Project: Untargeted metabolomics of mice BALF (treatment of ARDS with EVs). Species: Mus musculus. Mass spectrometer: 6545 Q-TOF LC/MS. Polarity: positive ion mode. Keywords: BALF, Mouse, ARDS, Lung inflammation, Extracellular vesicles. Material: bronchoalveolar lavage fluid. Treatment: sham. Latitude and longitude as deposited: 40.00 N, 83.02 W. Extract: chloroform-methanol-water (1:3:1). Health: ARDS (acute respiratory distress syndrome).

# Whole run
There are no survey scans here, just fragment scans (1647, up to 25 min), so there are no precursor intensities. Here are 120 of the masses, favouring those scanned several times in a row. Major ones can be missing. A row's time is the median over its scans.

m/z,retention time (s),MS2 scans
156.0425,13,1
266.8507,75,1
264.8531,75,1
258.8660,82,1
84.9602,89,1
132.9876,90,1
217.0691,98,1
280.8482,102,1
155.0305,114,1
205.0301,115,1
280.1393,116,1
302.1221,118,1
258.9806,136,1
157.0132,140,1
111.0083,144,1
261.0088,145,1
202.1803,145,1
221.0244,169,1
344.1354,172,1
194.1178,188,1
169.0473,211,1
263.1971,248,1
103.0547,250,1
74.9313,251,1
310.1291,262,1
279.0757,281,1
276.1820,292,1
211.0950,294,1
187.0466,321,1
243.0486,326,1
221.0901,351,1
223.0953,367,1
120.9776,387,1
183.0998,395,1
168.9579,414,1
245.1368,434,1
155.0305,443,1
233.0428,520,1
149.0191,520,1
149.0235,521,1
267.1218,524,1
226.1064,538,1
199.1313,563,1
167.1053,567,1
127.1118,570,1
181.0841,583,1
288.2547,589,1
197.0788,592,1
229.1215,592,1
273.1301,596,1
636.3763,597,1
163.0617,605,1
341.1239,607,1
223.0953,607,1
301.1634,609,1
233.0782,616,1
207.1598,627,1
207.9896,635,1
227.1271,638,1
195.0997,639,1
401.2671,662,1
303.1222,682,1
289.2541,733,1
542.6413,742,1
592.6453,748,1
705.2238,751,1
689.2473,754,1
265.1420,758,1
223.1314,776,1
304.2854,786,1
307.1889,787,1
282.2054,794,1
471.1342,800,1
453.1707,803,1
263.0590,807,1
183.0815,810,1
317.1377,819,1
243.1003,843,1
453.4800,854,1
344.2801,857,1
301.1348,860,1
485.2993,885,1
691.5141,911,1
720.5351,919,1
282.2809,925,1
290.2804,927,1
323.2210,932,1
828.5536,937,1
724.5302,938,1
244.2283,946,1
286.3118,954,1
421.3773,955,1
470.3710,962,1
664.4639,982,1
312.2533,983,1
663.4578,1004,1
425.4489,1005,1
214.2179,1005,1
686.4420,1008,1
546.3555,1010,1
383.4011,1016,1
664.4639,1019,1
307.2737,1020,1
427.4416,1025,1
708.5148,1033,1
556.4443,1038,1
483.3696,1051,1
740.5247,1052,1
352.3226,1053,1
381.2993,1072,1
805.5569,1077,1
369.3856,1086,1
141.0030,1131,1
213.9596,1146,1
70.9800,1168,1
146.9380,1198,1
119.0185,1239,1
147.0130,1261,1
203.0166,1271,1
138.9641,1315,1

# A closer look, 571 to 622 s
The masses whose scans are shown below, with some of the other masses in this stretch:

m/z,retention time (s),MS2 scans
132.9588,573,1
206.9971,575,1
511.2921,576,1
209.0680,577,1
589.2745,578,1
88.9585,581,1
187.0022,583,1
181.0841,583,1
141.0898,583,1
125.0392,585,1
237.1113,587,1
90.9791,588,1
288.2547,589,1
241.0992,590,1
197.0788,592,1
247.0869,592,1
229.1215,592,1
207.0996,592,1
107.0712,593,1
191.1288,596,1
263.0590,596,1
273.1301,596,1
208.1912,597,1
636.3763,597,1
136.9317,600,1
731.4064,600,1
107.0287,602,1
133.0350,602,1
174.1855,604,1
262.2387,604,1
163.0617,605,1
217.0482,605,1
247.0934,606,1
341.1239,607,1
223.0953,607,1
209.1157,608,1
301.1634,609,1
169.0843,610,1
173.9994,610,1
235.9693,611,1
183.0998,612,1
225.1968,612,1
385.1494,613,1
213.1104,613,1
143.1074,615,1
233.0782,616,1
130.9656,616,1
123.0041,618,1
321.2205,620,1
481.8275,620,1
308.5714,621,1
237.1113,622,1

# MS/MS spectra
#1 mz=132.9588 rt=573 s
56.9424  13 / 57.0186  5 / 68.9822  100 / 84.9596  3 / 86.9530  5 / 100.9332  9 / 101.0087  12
Likely inorganic or metal-containing ion.

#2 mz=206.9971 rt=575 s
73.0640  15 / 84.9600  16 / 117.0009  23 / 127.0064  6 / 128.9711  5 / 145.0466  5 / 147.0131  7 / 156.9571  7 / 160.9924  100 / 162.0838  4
Likely calcium adduct ion: CaC8H7O4+.

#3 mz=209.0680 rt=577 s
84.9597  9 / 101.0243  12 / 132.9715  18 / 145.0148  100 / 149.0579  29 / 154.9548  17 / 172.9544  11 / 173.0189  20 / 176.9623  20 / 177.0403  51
Losses from the precursor: CH4O to 177.0403. Candidate ion formulas, none certain: C8H9N4O3+, score 0.41.

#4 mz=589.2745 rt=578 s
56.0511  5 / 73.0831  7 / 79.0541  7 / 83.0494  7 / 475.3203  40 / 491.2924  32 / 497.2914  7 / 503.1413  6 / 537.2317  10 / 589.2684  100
Unknown.

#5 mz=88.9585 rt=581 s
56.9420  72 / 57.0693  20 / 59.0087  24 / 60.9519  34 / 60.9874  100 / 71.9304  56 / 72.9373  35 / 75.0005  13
Likely inorganic or metal-containing ion.

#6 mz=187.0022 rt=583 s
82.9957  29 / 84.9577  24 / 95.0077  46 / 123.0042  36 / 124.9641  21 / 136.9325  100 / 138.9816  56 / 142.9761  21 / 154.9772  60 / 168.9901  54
Losses from the precursor: H2O to 168.9901. Best ion formula, uncertain: C3H8O7P+. This scan alone may not settle the call. Some main peaks are unassigned, so the spectrum may be mixed.

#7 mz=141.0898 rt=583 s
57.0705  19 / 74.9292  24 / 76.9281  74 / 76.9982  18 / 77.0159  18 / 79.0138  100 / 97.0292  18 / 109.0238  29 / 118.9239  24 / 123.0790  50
Losses from the precursor: H2O to 123.0790.

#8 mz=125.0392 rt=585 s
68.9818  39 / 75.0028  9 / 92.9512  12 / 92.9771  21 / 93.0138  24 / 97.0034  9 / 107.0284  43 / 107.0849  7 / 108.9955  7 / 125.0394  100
Likely aluminium adduct ion: AlC2H10O4+.

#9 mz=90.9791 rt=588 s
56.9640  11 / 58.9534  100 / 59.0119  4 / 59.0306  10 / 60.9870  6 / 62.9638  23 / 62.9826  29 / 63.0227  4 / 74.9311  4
Likely salt cluster ion.

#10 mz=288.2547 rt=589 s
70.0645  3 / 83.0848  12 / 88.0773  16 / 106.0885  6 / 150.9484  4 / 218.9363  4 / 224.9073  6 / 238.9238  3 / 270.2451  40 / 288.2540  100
Fragments: 83.0848 C6H11+, 70.0645 C4H8N+. Ion formula C16H34NO3+; adduct and structure open.

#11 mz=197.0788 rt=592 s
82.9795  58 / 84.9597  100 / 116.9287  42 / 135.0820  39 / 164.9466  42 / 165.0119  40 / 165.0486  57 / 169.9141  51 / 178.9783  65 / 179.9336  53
Best ion formula, uncertain: C8H14NaO4+. Another ion of the same compound would help confirm this. Some main peaks are unassigned, so the spectrum may be mixed.

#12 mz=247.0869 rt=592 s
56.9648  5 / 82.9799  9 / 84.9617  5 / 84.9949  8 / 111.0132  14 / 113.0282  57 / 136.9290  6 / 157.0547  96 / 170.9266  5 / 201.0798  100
Likely calcium adduct ion: CaC9H19O5+.

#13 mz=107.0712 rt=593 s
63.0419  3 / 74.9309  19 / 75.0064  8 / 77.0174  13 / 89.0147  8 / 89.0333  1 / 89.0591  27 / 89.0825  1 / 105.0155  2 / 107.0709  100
[M+H]+ of C4H10O3, probably Diethylene glycol, OCCOCCO.

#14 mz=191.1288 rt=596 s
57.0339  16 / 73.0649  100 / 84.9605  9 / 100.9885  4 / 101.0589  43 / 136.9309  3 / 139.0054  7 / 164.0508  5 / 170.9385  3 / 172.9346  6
Ion C9H19O4+, likely [M+H]+ of C9H18O4; structure open. This scan alone may not settle the call.
Candidates for C9H18O4 [M+H]+, with the chance of each: 1-(1-methoxypropan-2-yloxy)propan-2-yl acetate, COCC(C)OCC(C)OC(C)=O (27%) | 2-[2-(2-ethoxyethoxy)ethoxymethyl]oxirane, CCOCCOCCOCC1CO1 (15%) | none of these (58%)

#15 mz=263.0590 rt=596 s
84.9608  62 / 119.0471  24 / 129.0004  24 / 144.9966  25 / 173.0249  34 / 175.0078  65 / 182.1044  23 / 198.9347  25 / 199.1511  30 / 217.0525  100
Losses from the precursor: CH2O2 to 217.0525. Best ion formula, uncertain: C13H12ClN2O2+. Some main peaks are unassigned, so the spectrum may be mixed.

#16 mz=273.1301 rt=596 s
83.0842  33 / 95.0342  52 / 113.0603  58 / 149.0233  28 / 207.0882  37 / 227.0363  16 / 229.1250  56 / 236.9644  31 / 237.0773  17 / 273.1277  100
Unassigned.

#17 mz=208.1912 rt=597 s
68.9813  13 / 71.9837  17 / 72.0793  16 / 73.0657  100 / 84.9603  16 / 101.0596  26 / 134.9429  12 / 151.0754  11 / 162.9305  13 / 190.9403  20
Best ion formula, uncertain: C10H26NO3+. This spectrum alone may not be enough to confirm it.

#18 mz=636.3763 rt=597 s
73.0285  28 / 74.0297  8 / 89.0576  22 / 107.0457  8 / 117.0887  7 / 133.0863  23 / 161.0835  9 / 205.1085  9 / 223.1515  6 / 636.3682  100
No confident match or formula.

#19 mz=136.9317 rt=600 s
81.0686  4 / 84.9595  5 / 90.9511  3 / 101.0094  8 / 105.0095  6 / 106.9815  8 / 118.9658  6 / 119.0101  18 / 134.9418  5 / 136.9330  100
Likely inorganic or metal-containing ion. This scan alone may not settle the call.

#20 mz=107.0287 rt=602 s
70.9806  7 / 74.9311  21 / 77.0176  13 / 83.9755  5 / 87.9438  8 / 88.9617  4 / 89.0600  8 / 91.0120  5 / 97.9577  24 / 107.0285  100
Losses from the precursor: CH2O to 77.0176.

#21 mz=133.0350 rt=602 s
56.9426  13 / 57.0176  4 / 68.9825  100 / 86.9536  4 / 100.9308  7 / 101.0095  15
Likely magnesium adduct ion: MgC3H9O4+.

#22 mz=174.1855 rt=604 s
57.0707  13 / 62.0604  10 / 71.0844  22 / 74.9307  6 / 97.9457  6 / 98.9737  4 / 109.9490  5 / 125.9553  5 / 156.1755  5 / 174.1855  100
Losses from the precursor: H2O to 156.1755. Fragments: 156.1755 C10H22N+, 62.0604 C2H8NO+, 57.0707 C4H9+. Ion C10H24NO+, likely [M+H]+ of C10H23NO; structure open.

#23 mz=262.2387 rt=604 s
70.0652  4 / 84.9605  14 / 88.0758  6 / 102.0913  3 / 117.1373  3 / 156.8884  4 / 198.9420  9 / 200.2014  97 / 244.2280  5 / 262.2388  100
Ion C14H32NO3+, likely [M+H]+ of C14H31NO3; structure open. This scan alone may not settle the call.

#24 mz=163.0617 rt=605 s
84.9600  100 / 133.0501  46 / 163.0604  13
Losses from the precursor: CH2O to 133.0501. Best ion formula, uncertain: C6H11O5+. Some main peaks are unassigned, so the spectrum may be mixed.

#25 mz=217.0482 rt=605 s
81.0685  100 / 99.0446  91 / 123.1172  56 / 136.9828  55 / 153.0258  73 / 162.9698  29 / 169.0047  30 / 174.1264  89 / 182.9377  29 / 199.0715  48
Unassigned.

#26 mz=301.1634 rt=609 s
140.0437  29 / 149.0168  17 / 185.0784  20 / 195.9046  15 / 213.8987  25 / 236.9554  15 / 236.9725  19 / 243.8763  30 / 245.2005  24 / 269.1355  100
Losses from the precursor: CH4O to 269.1355.

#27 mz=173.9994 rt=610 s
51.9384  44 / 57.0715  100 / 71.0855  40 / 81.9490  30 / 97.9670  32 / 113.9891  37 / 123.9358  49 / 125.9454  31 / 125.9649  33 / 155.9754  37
Likely inorganic or metal-containing ion.

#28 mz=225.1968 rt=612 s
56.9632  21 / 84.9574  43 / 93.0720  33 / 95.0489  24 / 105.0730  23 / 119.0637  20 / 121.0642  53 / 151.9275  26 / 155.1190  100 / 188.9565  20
Assigned product ions: 155.1190 C8H15N2O+, 121.0642 C8H9O+, 95.0489 C6H7O+. Best ion formula, uncertain: C13H25N2O+. Some main peaks are unassigned, so the spectrum may be mixed.

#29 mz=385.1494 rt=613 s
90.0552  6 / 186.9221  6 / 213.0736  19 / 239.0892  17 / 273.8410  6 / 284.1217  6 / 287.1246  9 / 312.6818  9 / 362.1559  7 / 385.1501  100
Losses from the precursor: C6H10O4 to 239.0892.

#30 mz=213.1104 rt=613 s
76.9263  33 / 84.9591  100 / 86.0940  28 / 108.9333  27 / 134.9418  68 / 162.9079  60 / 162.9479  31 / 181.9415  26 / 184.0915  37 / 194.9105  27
Not annotated.

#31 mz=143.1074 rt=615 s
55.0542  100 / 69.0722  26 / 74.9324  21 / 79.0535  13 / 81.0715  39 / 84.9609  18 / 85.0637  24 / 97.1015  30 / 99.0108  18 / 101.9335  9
Losses from the precursor: CH2O2 to 97.1015. Fragment formulas: 97.1015 C7H13+, 55.0542 C4H7+. Ion C8H15O2+, likely [M+H]+ of C8H14O2; structure open.

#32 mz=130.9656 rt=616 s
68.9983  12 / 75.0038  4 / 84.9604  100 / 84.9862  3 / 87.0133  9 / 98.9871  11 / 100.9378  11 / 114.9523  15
Likely inorganic or metal-containing ion. This scan alone may not settle the call.

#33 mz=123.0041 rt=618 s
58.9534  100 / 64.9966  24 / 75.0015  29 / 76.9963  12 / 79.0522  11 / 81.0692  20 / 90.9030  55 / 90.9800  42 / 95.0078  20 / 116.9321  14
Likely inorganic or metal-containing ion. This scan alone may not settle the call.

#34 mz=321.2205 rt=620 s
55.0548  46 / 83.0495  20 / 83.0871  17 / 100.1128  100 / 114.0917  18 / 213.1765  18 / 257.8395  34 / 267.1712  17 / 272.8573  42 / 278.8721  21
Not annotated.

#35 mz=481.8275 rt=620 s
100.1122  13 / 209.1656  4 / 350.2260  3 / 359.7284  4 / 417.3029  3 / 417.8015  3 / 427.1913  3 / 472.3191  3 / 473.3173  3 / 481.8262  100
Unknown.

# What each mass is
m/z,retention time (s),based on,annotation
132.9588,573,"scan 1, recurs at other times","probably an inorganic or metal-containing ion (perhaps background, or a peak's tail)"
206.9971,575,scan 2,probably a calcium adduct ion
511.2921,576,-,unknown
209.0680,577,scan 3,unknown
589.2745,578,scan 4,unknown
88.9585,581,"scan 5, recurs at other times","probably an inorganic or metal-containing ion (perhaps background, or a peak's tail)"
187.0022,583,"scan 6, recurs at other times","tentatively C3H8O7P+ (the spectrum may be mixed) (perhaps background, or a peak's tail)"
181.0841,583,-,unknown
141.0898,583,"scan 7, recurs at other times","unknown (perhaps background, or a peak's tail)"
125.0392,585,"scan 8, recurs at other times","probably an aluminium adduct ion (perhaps background, or a peak's tail)"
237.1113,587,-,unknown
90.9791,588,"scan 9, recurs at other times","probably a salt cluster ion (perhaps background, or a peak's tail)"
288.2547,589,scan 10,probably C16H34NO3+
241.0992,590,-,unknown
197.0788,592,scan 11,tentatively C8H14NaO4+ (the spectrum may be mixed)
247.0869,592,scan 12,probably a calcium adduct ion
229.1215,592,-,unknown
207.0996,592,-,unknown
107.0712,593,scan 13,"likely Diethylene glycol, C4H10O3 [M+H]+, usually a lab contaminant"
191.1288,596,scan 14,probably C9H18O4 [M+H]+
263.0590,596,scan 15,tentatively C13H12ClN2O2+ (the spectrum may be mixed)
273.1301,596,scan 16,unknown
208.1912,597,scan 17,tentatively C10H26NO3+
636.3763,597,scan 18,unknown
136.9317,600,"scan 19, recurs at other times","probably an inorganic or metal-containing ion (perhaps background, or a peak's tail)"
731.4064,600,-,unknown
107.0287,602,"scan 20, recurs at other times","unknown (perhaps background, or a peak's tail)"
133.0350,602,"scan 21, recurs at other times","probably a magnesium adduct ion (perhaps background, or a peak's tail)"
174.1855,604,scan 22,probably C10H23NO [M+H]+
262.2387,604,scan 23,probably C14H31NO3 [M+H]+
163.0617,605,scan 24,tentatively C6H11O5+ (the spectrum may be mixed)
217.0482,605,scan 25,unknown
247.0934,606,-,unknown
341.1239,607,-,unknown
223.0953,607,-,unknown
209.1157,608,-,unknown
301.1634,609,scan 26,unknown
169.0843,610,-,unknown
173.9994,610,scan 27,probably an inorganic or metal-containing ion
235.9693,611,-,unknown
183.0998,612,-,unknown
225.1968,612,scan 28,tentatively C13H25N2O+ (the spectrum may be mixed)
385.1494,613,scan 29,unknown
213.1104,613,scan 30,unknown
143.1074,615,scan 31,probably C8H14O2 [M+H]+
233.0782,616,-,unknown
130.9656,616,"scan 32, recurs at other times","probably an inorganic or metal-containing ion (perhaps background, or a peak's tail)"
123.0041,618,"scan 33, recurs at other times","probably an inorganic or metal-containing ion (perhaps background, or a peak's tail)"
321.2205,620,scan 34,unknown
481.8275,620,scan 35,unknown
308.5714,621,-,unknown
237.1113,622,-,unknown